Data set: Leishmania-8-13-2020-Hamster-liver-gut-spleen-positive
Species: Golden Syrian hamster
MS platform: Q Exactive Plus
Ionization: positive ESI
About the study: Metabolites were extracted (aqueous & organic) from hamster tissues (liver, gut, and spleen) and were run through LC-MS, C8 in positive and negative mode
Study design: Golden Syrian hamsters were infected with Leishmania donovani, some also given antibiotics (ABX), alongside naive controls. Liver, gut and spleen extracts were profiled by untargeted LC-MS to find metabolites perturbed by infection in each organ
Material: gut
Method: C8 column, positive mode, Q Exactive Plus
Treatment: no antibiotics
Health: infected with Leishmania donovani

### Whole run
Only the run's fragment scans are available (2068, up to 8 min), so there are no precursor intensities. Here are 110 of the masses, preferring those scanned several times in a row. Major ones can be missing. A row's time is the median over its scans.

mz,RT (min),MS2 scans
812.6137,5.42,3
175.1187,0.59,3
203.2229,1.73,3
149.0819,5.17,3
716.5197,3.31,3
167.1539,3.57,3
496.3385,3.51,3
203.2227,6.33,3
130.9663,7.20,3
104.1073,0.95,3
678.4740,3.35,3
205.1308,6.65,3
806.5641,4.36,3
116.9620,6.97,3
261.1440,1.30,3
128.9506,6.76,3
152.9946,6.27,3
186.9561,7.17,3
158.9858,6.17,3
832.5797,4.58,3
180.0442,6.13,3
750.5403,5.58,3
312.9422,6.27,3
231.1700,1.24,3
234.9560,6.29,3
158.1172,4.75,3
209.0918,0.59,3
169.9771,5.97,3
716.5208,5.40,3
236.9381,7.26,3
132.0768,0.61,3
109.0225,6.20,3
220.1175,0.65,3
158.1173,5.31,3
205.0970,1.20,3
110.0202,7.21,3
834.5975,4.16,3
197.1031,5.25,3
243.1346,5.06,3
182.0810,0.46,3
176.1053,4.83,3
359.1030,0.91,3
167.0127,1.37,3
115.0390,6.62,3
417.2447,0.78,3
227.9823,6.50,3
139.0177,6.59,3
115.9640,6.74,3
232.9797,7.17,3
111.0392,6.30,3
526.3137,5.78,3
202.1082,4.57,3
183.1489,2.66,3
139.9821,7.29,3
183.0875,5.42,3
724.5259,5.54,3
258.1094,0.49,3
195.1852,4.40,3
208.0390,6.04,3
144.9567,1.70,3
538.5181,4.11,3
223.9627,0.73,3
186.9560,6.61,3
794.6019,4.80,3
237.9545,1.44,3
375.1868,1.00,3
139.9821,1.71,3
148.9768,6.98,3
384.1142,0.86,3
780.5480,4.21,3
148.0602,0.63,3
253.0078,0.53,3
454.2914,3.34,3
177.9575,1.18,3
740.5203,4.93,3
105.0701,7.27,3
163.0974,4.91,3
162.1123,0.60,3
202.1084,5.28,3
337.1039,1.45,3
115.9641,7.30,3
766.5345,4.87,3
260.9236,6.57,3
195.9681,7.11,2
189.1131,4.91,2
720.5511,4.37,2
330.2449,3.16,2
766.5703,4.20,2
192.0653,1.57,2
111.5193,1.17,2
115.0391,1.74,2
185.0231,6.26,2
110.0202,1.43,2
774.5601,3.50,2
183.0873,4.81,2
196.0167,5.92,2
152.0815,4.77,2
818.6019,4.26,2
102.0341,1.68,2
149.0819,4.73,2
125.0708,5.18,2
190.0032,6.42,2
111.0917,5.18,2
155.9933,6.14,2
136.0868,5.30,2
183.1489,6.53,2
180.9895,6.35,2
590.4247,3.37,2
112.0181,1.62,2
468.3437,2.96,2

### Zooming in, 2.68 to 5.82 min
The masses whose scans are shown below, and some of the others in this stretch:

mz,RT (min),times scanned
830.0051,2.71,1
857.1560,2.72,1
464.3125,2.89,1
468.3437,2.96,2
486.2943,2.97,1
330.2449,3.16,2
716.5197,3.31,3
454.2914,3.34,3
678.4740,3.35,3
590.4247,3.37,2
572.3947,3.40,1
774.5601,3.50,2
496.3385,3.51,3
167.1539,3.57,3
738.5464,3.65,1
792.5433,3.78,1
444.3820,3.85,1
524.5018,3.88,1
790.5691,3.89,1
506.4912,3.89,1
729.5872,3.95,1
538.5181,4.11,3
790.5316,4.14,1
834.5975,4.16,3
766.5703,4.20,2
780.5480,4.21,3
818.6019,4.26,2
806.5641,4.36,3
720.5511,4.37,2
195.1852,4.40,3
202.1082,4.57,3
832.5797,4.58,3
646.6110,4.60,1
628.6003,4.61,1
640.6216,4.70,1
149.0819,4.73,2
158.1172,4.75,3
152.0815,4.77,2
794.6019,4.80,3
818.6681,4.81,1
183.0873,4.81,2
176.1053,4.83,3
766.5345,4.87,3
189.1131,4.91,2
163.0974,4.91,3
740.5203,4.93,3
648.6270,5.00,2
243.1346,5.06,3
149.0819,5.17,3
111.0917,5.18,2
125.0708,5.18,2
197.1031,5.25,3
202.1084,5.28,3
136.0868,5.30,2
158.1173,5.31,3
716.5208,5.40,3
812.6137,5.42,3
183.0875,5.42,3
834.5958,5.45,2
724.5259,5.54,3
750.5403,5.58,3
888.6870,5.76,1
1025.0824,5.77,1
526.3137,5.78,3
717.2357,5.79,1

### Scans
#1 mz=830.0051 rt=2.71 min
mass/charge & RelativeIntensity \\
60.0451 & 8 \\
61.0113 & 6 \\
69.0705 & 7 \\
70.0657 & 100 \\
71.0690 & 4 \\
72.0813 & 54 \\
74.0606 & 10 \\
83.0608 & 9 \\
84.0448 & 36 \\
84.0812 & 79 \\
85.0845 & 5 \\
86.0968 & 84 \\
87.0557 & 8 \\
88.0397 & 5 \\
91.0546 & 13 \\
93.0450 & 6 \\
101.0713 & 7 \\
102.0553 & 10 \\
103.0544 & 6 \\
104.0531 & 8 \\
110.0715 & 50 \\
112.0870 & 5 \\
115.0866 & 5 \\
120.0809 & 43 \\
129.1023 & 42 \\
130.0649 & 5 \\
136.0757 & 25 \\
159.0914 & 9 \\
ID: Low-mass fragments fit 159.0914 C10H11N2+, 130.0649 C9H8N+, 120.0809 C8H10N+, 110.0715 C5H8N3+, 103.0544 C8H7+, 102.0553 C4H8NO2+, 101.0713 C4H9N2O+, 93.0450 C5H5N2+, 91.0546 C7H7+, 88.0397 C3H6NO2+, 87.0557 C3H7N2O+, 86.0968 C5H12N+, 84.0812 C5H10N+, 84.0448 C4H6NO+, 83.0608 C4H7N2+, 74.0606 C3H8NO+, 72.0813 C4H10N+, 70.0657 C4H8N+, 69.0705 C5H9+, 60.0451 C2H6NO+. Possible markers: 120.0809 (phenylalanine immonium), 110.0715 (histidine immonium), 84.0812 (lysine or pipecolate immonium).

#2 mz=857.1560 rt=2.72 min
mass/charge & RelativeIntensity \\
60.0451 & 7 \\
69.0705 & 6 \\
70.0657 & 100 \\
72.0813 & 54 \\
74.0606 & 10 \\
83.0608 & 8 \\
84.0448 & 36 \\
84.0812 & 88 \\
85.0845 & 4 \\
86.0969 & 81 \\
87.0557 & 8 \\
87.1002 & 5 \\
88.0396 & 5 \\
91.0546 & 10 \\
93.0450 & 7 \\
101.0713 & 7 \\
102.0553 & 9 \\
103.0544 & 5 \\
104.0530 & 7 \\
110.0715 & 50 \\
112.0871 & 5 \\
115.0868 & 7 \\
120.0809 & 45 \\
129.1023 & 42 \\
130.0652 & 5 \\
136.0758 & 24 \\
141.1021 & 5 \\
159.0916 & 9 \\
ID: Low-mass fragments fit 159.0916 C10H11N2+, 120.0809 C8H10N+, 115.0868 C5H11N2O+, 112.0871 C5H10N3+, 110.0715 C5H8N3+, 103.0544 C8H7+, 102.0553 C4H8NO2+, 101.0713 C4H9N2O+, 93.0450 C5H5N2+, 91.0546 C7H7+, 88.0396 C3H6NO2+, 87.0557 C3H7N2O+, 86.0969 C5H12N+, 84.0812 C5H10N+, 84.0448 C4H6NO+, 83.0608 C4H7N2+, 74.0606 C3H8NO+, 72.0813 C4H10N+, 70.0657 C4H8N+, 69.0705 C5H9+, 60.0451 C2H6NO+. Possible markers: 120.0809 (phenylalanine immonium), 110.0715 (histidine immonium), 84.0812 (lysine or pipecolate immonium).

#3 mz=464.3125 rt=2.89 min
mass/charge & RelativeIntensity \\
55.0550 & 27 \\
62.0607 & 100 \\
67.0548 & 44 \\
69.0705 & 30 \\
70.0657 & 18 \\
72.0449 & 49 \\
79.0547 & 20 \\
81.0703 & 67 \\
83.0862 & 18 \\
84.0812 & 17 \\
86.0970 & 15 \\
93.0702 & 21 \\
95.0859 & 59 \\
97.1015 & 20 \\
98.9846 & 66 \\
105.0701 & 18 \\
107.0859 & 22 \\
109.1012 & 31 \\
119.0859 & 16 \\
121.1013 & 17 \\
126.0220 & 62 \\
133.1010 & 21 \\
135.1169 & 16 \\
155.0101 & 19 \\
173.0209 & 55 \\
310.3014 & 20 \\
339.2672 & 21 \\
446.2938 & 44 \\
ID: Probably LPE O-18:2, C23H46NO6P, as [M+H]+. This scan alone may not settle the call. Confidence 0.71.
Peak formulas, by exact mass:
339.2672 C17H40O4P+
173.0209 C3H10O6P+
155.0101 C3H8O5P+
135.1169 C10H15+
133.1010 C10H13+
121.1013 C9H13+
119.0859 C9H11+
109.1012 C8H13+
107.0859 C8H11+
105.0701 C8H9+
98.9846 H4O4P+
97.1015 C7H13+
95.0859 C7H11+
93.0702 C7H9+
86.0970 C5H12N+
84.0812 C5H10N+
83.0862 C6H11+
81.0703 C6H9+
79.0547 C6H7+
72.0449 C3H6NO+
70.0657 C4H8N+
69.0705 C5H9+
67.0548 C5H7+
62.0607 C2H8NO+
55.0550 C4H7+

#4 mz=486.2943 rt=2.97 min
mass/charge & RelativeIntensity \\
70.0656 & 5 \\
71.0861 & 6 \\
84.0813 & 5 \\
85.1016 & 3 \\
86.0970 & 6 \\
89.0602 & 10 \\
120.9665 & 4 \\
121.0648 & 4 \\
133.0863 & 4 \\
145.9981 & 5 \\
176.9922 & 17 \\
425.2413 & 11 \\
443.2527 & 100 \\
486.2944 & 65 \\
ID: Elutes with scan 3, and the two masses fit one molecule, C23H46NO6P, as [M+H]+ there and [M+Na]+ here. Probably LPE O-18:2, C23H46NO6P, as [M+Na]+. Confidence 0.85.
Peak formulas, by exact mass:
486.2944 C23H46NNaO6P+ precursor
443.2527 C21H41NaO6P+ loss of C2H5N
176.9922 C3H7NaO5P+
145.9981 C2H6NNaO3P+
121.0648 C8H9O+
86.0970 C5H12N+
84.0813 C5H10N+
71.0861 C5H11+
70.0656 C4H8N+

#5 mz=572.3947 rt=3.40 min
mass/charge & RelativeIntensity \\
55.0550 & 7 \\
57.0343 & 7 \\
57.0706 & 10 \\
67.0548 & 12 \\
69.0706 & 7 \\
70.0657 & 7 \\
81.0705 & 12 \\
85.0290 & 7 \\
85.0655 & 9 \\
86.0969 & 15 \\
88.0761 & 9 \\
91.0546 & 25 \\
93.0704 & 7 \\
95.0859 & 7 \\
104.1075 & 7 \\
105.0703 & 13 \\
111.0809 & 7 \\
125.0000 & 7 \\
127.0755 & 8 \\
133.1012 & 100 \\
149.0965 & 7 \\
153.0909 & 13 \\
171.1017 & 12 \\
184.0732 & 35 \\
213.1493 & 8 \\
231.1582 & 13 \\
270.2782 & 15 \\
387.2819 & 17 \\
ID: Low-mass fragments fit 149.0965 C10H13O+, 133.1012 C10H13+, 111.0809 C7H11O+, 105.0703 C8H9+, 104.1075 C5H14NO+, 95.0859 C7H11+, 93.0704 C7H9+, 91.0546 C7H7+, 88.0761 C4H10NO+, 86.0969 C5H12N+, 85.0655 C5H9O+, 85.0290 C4H5O2+, 81.0705 C6H9+, 70.0657 C4H8N+, 69.0706 C5H9+, 67.0548 C5H7+, 57.0706 C4H9+, 57.0343 C3H5O+, 55.0550 C4H7+. Possible markers: 91.0546 (benzyl or tropylium).

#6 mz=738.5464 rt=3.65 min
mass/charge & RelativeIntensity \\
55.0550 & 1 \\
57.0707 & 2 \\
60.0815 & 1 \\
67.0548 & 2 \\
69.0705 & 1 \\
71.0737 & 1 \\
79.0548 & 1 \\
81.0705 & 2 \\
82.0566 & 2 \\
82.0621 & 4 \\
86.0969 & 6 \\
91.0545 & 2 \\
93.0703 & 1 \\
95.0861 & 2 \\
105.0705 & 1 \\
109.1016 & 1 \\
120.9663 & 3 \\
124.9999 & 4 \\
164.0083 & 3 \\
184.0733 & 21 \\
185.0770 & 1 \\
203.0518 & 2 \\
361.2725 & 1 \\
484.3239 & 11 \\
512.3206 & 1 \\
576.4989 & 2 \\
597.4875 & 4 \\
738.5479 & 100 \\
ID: Tentative formulas, best first: C40H77NNaO9+, score 0.25. Low-mass fragments fit 105.0705 C8H9+, 95.0861 C7H11+, 93.0703 C7H9+, 91.0545 C7H7+, 86.0969 C5H12N+, 81.0705 C6H9+, 79.0548 C6H7+, 69.0705 C5H9+, 67.0548 C5H7+, 60.0815 C3H10N+, 57.0707 C4H9+.

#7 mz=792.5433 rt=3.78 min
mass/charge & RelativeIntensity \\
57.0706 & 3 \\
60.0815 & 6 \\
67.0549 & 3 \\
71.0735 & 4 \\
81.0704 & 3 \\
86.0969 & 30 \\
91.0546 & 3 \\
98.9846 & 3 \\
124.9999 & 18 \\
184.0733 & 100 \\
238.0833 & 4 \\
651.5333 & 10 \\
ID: Low-mass fragments fit 86.0969 C5H12N+, 60.0815 C3H10N+.

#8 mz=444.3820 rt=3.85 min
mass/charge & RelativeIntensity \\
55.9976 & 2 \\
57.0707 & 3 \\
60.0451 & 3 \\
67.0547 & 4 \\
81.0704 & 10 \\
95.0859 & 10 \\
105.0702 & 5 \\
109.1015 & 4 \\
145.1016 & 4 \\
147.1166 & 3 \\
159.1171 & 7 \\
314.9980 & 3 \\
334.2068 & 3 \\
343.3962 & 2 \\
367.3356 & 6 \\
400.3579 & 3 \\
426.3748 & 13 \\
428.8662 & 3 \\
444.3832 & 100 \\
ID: The ion is C29H50NO2+. Confidence 0.90. Likely class: Steroids and steroid derivatives.
Structure candidates, most likely first:
CC(=O)NC1CC2C3CCC(C(C)CCCC(C)C)C3(C)CCC2C2(C)CCC(O)CC12O as [M+H-H2O]+: 0.07
CC(=O)NC1C=C2CC(O)CCC2(C)C2CCC3(C)C(C(C)CCCC(C)C)CCC3C12 as [M+H]+ (in silico): 0.04
something else: 0.89
Peak formulas, by exact mass:
444.3832 C29H50NO2+ precursor
426.3748 C29H48NO+ loss of H2O
400.3579 C27H46NO+ loss of C2H4O
367.3356 C27H43+ loss of C2H7NO2
159.1171 C12H15+
147.1166 C11H15+
145.1016 C11H13+
109.1015 C8H13+
105.0702 C8H9+
95.0859 C7H11+
81.0704 C6H9+
67.0547 C5H7+
60.0451 C2H6NO+
57.0707 C4H9+

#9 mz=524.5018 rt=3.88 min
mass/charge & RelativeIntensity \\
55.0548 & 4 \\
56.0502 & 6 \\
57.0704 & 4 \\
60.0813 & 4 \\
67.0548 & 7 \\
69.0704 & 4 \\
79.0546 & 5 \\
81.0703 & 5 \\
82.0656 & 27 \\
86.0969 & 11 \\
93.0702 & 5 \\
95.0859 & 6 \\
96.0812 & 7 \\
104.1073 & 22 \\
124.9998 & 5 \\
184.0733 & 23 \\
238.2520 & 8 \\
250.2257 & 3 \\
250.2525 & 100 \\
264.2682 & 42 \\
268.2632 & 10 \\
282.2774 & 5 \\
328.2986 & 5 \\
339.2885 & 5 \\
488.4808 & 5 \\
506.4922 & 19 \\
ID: Likely formula C33H65NO3 ([M+H]+, ion C33H66NO3+). Confidence 0.98.
Peak formulas, by exact mass:
506.4922 C33H64NO2+ loss of H2O
339.2885 C21H39O3+
268.2632 C17H34NO+
264.2682 C18H34N+
250.2525 C17H32N+
104.1073 C5H14NO+
96.0812 C6H10N+
95.0859 C7H11+
93.0702 C7H9+
86.0969 C5H12N+
82.0656 C5H8N+
81.0703 C6H9+
79.0546 C6H7+
69.0704 C5H9+
67.0548 C5H7+
60.0813 C3H10N+
56.0502 C3H6N+
55.0548 C4H7+

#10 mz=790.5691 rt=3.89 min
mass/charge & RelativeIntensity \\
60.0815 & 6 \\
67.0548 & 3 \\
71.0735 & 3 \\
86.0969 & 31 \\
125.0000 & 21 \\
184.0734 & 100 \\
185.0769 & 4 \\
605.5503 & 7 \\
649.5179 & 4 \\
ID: [M+H]+ of PC O-38:7, C46H80NO7P (rule-based lipid annotation).
Peak formulas, by exact mass:
605.5503 C39H73O4+
184.0734 C5H15NO4P+
125.0000 C2H6O4P+
86.0969 C5H12N+
60.0815 C3H10N+

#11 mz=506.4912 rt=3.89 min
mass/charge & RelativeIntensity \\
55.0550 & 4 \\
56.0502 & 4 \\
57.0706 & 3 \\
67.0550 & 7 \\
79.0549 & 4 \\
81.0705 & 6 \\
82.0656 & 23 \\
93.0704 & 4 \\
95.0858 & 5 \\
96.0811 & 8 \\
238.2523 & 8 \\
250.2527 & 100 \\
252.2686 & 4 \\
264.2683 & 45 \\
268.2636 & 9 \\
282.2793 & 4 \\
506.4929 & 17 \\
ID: Comes out with scan 9, and the two masses fit one molecule, C33H65NO3, as [M+H]+ there and [M+H-H2O]+ here. That would make the ion C33H64NO2+.
Peak formulas, by exact mass:
506.4929 C33H64NO2+ precursor
268.2636 C17H34NO+
264.2683 C18H34N+
252.2686 C17H34N+
250.2527 C17H32N+
238.2523 C16H32N+
96.0811 C6H10N+
95.0858 C7H11+
82.0656 C5H8N+
81.0705 C6H9+
79.0549 C6H7+
67.0550 C5H7+
56.0502 C3H6N+

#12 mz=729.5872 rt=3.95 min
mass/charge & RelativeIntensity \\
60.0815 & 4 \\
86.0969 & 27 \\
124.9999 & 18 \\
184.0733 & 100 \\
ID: Fragments are those of a sphingomyelin. Mass fits SM 36:2;O2, C41H81N2O6P, as [M+H]+.
Peak formulas, by exact mass:
184.0733 C5H15NO4P+
124.9999 C2H6O4P+
86.0969 C5H12N+
60.0815 C3H10N+

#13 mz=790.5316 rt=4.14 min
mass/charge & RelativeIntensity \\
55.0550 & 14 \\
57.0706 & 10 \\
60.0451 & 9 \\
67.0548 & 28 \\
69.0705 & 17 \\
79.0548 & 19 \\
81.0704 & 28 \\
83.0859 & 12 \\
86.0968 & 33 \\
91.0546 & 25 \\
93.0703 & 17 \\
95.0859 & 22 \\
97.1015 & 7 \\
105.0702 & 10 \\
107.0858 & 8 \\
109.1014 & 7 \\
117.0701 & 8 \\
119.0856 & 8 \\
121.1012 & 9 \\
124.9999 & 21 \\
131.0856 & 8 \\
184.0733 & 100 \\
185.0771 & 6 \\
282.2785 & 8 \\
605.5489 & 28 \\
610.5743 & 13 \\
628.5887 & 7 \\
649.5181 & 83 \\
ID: The ion is C45H77NO8P+. Confidence 1.00.
Peak formulas, by exact mass:
605.5489 C39H73O4+
282.2785 C18H36NO+
184.0733 C5H15NO4P+
131.0856 C10H11+
124.9999 C2H6O4P+
121.1012 C9H13+
119.0856 C9H11+
117.0701 C9H9+
109.1014 C8H13+
107.0858 C8H11+
105.0702 C8H9+
97.1015 C7H13+
95.0859 C7H11+
93.0703 C7H9+
91.0546 C7H7+
86.0968 C5H12N+
83.0859 C6H11+
81.0704 C6H9+
79.0548 C6H7+
69.0705 C5H9+
67.0548 C5H7+
60.0451 C2H6NO+
57.0706 C4H9+
55.0550 C4H7+

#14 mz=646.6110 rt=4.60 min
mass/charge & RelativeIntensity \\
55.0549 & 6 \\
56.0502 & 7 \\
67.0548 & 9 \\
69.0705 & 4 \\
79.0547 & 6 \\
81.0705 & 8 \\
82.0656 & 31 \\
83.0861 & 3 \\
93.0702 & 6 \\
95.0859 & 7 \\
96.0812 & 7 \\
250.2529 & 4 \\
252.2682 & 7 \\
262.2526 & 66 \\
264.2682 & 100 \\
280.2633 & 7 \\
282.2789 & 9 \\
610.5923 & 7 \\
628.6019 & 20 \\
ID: Fragments are those of a ceramide. Mass fits Cer 42:3;O2, C42H79NO3, as [M+H]+.
Peak formulas, by exact mass:
628.6019 C42H78NO2+ loss of H2O
610.5923 C42H76NO+ loss of 2 H2O
282.2789 C18H36NO+
280.2633 C18H34NO+
264.2682 C18H34N+
262.2526 C18H32N+
252.2682 C17H34N+
96.0812 C6H10N+
95.0859 C7H11+
93.0702 C7H9+
82.0656 C5H8N+
81.0705 C6H9+
79.0547 C6H7+
69.0705 C5H9+
67.0548 C5H7+
56.0502 C3H6N+
55.0549 C4H7+

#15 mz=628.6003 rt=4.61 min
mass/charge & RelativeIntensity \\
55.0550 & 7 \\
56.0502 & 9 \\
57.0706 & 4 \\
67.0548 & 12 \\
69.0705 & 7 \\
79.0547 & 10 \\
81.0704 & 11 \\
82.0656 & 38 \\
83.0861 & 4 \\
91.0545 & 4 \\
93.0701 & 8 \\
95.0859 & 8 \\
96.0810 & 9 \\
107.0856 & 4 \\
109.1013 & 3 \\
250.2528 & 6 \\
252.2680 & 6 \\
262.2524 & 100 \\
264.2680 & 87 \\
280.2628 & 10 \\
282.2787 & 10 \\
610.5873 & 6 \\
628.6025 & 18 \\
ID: Comes out with scan 14, and the two masses fit one molecule, C42H79NO3, as [M+H]+ there and [M+H-H2O]+ here. That would make the ion C42H78NO2+.
Peak formulas, by exact mass:
628.6025 C42H78NO2+ precursor
282.2787 C18H36NO+
280.2628 C18H34NO+
264.2680 C18H34N+
262.2524 C18H32N+
252.2680 C17H34N+
250.2528 C17H32N+
96.0810 C6H10N+
95.0859 C7H11+
93.0701 C7H9+
82.0656 C5H8N+
81.0704 C6H9+
79.0547 C6H7+
69.0705 C5H9+
67.0548 C5H7+
56.0502 C3H6N+
55.0550 C4H7+

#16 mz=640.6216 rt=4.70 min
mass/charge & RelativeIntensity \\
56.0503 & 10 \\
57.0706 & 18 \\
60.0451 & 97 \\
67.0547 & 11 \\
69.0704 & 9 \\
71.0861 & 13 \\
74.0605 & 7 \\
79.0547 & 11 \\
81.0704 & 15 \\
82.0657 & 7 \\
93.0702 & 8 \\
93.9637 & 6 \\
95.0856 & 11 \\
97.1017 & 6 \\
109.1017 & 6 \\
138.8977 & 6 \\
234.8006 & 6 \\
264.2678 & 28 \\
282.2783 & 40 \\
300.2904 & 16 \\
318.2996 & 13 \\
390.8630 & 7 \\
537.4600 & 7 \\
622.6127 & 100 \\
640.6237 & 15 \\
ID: Likely formula C40H81NO4 ([M+H]+, ion C40H82NO4+). Confidence 0.97. Likely class: Sphingolipids.
Peak formulas, by exact mass:
640.6237 C40H82NO4+ precursor
622.6127 C40H80NO3+ loss of H2O
318.2996 C18H40NO3+
300.2904 C18H38NO2+
109.1017 C8H13+
97.1017 C7H13+
95.0856 C7H11+
93.0702 C7H9+
82.0657 C5H8N+
81.0704 C6H9+
79.0547 C6H7+
74.0605 C3H8NO+
71.0861 C5H11+
69.0704 C5H9+
67.0547 C5H7+
60.0451 C2H6NO+
57.0706 C4H9+
56.0503 C3H6N+

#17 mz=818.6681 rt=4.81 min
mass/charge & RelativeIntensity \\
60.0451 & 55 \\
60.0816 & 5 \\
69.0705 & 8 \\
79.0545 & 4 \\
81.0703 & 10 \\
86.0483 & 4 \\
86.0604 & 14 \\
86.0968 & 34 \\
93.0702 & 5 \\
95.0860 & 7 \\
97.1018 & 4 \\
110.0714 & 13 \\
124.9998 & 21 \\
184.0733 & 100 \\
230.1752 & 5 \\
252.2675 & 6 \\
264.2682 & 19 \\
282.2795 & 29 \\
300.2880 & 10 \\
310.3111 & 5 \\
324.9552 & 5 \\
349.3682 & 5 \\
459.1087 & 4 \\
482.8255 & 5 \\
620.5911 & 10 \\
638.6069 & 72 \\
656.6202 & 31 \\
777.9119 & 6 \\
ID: Losses from the precursor: C6H10O5 to 656.6202, C6H12O6 to 638.6069. Low-mass fragments fit 110.0714 C5H8N3+, 95.0860 C7H11+, 93.0702 C7H9+, 86.0968 C5H12N+, 86.0604 C4H8NO+, 81.0703 C6H9+, 69.0705 C5H9+, 60.0451 C2H6NO+.

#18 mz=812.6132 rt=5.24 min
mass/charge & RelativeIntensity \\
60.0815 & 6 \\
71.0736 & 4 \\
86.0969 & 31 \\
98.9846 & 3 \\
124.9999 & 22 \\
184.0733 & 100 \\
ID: [M+H]+ of PC 38:3, C46H86NO8P (rule-based lipid annotation). Only the total of carbons and double bonds is known.
Peak formulas, by exact mass:
184.0733 C5H15NO4P+
124.9999 C2H6O4P+
86.0969 C5H12N+
60.0815 C3H10N+

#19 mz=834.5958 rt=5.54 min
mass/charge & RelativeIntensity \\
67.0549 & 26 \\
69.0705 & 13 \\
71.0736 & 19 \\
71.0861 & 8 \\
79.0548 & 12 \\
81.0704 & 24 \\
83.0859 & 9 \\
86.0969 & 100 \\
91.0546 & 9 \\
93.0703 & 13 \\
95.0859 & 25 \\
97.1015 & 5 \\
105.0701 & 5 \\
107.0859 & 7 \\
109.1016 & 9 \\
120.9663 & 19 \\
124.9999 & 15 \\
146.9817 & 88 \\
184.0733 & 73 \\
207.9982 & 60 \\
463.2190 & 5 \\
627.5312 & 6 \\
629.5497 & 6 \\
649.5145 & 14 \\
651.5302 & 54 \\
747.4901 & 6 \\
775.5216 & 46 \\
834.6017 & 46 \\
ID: This mass peaks at the same time as that of scan 18, and together they fit one molecule, C46H86NO8P, as [M+H]+ there and [M+Na]+ here. The ion is then C46H86NNaO8P+.
Peak formulas, by exact mass:
834.6017 C46H86NNaO8P+ precursor
207.9982 C3H8NNaO6P+
146.9817 C2H5NaO4P+
109.1016 C8H13+
107.0859 C8H11+
105.0701 C8H9+
97.1015 C7H13+
95.0859 C7H11+
93.0703 C7H9+
91.0546 C7H7+
86.0969 C5H12N+
83.0859 C6H11+
81.0704 C6H9+
79.0548 C6H7+
71.0861 C5H11+
69.0705 C5H9+
67.0549 C5H7+

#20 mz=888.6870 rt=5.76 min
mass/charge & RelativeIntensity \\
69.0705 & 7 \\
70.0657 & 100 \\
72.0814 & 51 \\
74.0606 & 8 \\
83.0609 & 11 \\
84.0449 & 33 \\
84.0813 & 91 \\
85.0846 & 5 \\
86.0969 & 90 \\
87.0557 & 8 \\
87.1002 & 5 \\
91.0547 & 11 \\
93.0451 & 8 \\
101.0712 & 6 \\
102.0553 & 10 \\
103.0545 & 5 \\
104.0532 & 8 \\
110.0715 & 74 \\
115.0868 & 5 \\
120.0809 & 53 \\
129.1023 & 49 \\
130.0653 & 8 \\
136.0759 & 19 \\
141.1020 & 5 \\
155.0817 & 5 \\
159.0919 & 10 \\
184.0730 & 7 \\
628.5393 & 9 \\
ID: Low-mass fragments fit 159.0919 C10H11N2+, 130.0653 C9H8N+, 120.0809 C8H10N+, 115.0868 C5H11N2O+, 110.0715 C5H8N3+, 103.0545 C8H7+, 102.0553 C4H8NO2+, 101.0712 C4H9N2O+, 93.0451 C5H5N2+, 91.0547 C7H7+, 87.0557 C3H7N2O+, 86.0969 C5H12N+, 84.0813 C5H10N+, 84.0449 C4H6NO+, 83.0609 C4H7N2+, 74.0606 C3H8NO+, 72.0814 C4H10N+, 70.0657 C4H8N+, 69.0705 C5H9+. Possible markers: 120.0809 (phenylalanine immonium), 110.0715 (histidine immonium), 84.0813 (lysine or pipecolate immonium).

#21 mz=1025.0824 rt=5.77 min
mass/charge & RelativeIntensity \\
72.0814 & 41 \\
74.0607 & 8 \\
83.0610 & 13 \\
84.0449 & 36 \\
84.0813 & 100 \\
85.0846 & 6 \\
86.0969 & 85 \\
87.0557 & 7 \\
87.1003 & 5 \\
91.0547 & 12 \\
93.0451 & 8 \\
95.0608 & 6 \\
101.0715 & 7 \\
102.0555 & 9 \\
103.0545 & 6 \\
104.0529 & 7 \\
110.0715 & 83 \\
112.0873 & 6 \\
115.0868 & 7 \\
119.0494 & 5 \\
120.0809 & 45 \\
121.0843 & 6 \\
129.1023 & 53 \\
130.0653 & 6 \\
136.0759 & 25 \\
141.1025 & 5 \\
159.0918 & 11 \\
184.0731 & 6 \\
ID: Low-mass fragments fit 159.0918 C10H11N2+, 130.0653 C9H8N+, 120.0809 C8H10N+, 115.0868 C5H11N2O+, 112.0873 C5H10N3+, 110.0715 C5H8N3+, 103.0545 C8H7+, 102.0555 C4H8NO2+, 101.0715 C4H9N2O+, 95.0608 C5H7N2+, 93.0451 C5H5N2+, 91.0547 C7H7+, 87.0557 C3H7N2O+, 86.0969 C5H12N+, 84.0813 C5H10N+, 84.0449 C4H6NO+, 83.0610 C4H7N2+, 74.0607 C3H8NO+, 72.0814 C4H10N+. Possible markers: 120.0809 (phenylalanine immonium), 110.0715 (histidine immonium), 84.0813 (lysine or pipecolate immonium).

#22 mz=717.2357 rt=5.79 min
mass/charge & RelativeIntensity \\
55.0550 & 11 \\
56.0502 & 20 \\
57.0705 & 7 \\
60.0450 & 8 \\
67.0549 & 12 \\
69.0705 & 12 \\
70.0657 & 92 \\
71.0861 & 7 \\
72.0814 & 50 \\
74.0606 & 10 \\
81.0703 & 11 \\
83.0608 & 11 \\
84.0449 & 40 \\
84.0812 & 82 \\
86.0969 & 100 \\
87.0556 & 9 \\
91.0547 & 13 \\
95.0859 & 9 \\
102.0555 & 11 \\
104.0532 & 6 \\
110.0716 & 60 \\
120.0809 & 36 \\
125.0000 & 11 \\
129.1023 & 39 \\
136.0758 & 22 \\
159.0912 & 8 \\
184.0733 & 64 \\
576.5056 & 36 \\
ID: Low-mass fragments fit 159.0912 C10H11N2+, 120.0809 C8H10N+, 110.0716 C5H8N3+, 102.0555 C4H8NO2+, 95.0859 C7H11+, 91.0547 C7H7+, 87.0556 C3H7N2O+, 86.0969 C5H12N+, 84.0812 C5H10N+, 84.0449 C4H6NO+, 83.0608 C4H7N2+, 81.0703 C6H9+, 74.0606 C3H8NO+, 72.0814 C4H10N+, 71.0861 C5H11+, 70.0657 C4H8N+, 69.0705 C5H9+, 67.0549 C5H7+, 60.0450 C2H6NO+, 57.0705 C4H9+, 56.0502 C3H6N+, 55.0550 C4H7+. Possible markers: 120.0809 (phenylalanine immonium), 110.0716 (histidine immonium), 84.0812 (lysine or pipecolate immonium).

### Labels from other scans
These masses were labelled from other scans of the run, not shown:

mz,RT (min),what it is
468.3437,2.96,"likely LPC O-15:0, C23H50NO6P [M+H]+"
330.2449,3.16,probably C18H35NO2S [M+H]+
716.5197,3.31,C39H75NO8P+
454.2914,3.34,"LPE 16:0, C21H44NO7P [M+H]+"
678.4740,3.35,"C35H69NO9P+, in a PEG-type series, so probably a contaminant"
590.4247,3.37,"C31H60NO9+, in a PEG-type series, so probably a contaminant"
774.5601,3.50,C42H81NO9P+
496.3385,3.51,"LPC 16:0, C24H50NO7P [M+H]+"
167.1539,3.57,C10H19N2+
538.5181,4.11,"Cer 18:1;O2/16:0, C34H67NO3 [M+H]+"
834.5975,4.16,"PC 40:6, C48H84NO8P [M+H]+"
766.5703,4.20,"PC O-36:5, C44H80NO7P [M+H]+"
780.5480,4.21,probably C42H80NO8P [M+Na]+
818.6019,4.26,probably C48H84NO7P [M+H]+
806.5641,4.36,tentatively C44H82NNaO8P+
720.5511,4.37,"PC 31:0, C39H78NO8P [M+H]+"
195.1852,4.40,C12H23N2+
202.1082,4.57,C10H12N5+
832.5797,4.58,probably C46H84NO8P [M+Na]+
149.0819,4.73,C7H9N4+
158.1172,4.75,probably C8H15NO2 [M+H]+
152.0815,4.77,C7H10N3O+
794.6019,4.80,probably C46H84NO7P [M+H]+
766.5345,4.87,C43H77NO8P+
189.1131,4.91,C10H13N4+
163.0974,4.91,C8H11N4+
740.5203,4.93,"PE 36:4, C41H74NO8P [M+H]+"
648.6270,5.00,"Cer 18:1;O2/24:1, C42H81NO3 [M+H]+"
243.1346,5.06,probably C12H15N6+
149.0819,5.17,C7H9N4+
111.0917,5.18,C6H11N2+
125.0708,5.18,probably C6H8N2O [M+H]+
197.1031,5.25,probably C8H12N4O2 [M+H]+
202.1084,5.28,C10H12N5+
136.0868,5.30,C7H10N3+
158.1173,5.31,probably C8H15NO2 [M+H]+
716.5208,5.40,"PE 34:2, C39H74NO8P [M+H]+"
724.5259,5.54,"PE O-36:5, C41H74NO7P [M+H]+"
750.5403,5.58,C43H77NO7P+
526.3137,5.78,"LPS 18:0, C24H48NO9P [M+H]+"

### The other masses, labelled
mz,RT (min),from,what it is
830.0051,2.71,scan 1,not assigned
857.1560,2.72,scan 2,not assigned
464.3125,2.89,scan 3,"likely LPE O-18:2, C23H46NO6P [M+H]+"
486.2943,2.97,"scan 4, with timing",probably [M+Na]+ of the molecule that gives 464.3125 (likely LPE O-18:2)
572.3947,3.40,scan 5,not assigned
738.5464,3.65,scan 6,not assigned
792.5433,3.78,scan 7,not assigned
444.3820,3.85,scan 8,C29H50NO2+
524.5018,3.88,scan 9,probably C33H65NO3 [M+H]+
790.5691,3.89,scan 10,"PC O-38:7, C46H80NO7P [M+H]+"
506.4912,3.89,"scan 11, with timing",probably [M+H-H2O]+ of the molecule that gives 524.5018 (C33H65NO3)
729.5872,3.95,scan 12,"SM 36:2;O2, C41H81N2O6P [M+H]+"
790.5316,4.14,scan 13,C45H77NO8P+
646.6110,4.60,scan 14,"Cer 42:3;O2, C42H79NO3 [M+H]+"
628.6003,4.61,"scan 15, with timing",probably [M+H-H2O]+ of the molecule that gives 646.6110 (Cer 42:3;O2)
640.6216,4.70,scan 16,probably C40H81NO4 [M+H]+
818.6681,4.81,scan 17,not assigned
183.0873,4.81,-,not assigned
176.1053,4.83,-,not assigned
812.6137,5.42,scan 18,"PC 38:3, C46H86NO8P [M+H]+"
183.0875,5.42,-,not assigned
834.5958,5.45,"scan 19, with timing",probably [M+Na]+ of the molecule that gives 812.6137 (PC 38:3)
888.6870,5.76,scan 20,not assigned
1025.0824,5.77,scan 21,not assigned
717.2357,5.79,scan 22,not assigned

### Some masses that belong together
- At 2.89 min, 2 masses probably come from one molecule, likely LPE O-18:2 (C23H46NO6P): 464.3125 [M+H]+ and 486.2943 [M+Na]+.
- At 3.88 min, 2 masses probably come from one molecule, C33H65NO3: 524.5018 [M+H]+ and 506.4912 [M+H-H2O]+.
- At 4.60 min, 2 masses probably come from one molecule, Cer 42:3;O2 (C42H79NO3): 646.6110 [M+H]+ and 628.6003 [M+H-H2O]+.
- At 5.42 min, 2 masses probably come from one molecule, PC 38:3 (C46H86NO8P): 812.6137 [M+H]+ and 834.5958 [M+Na]+.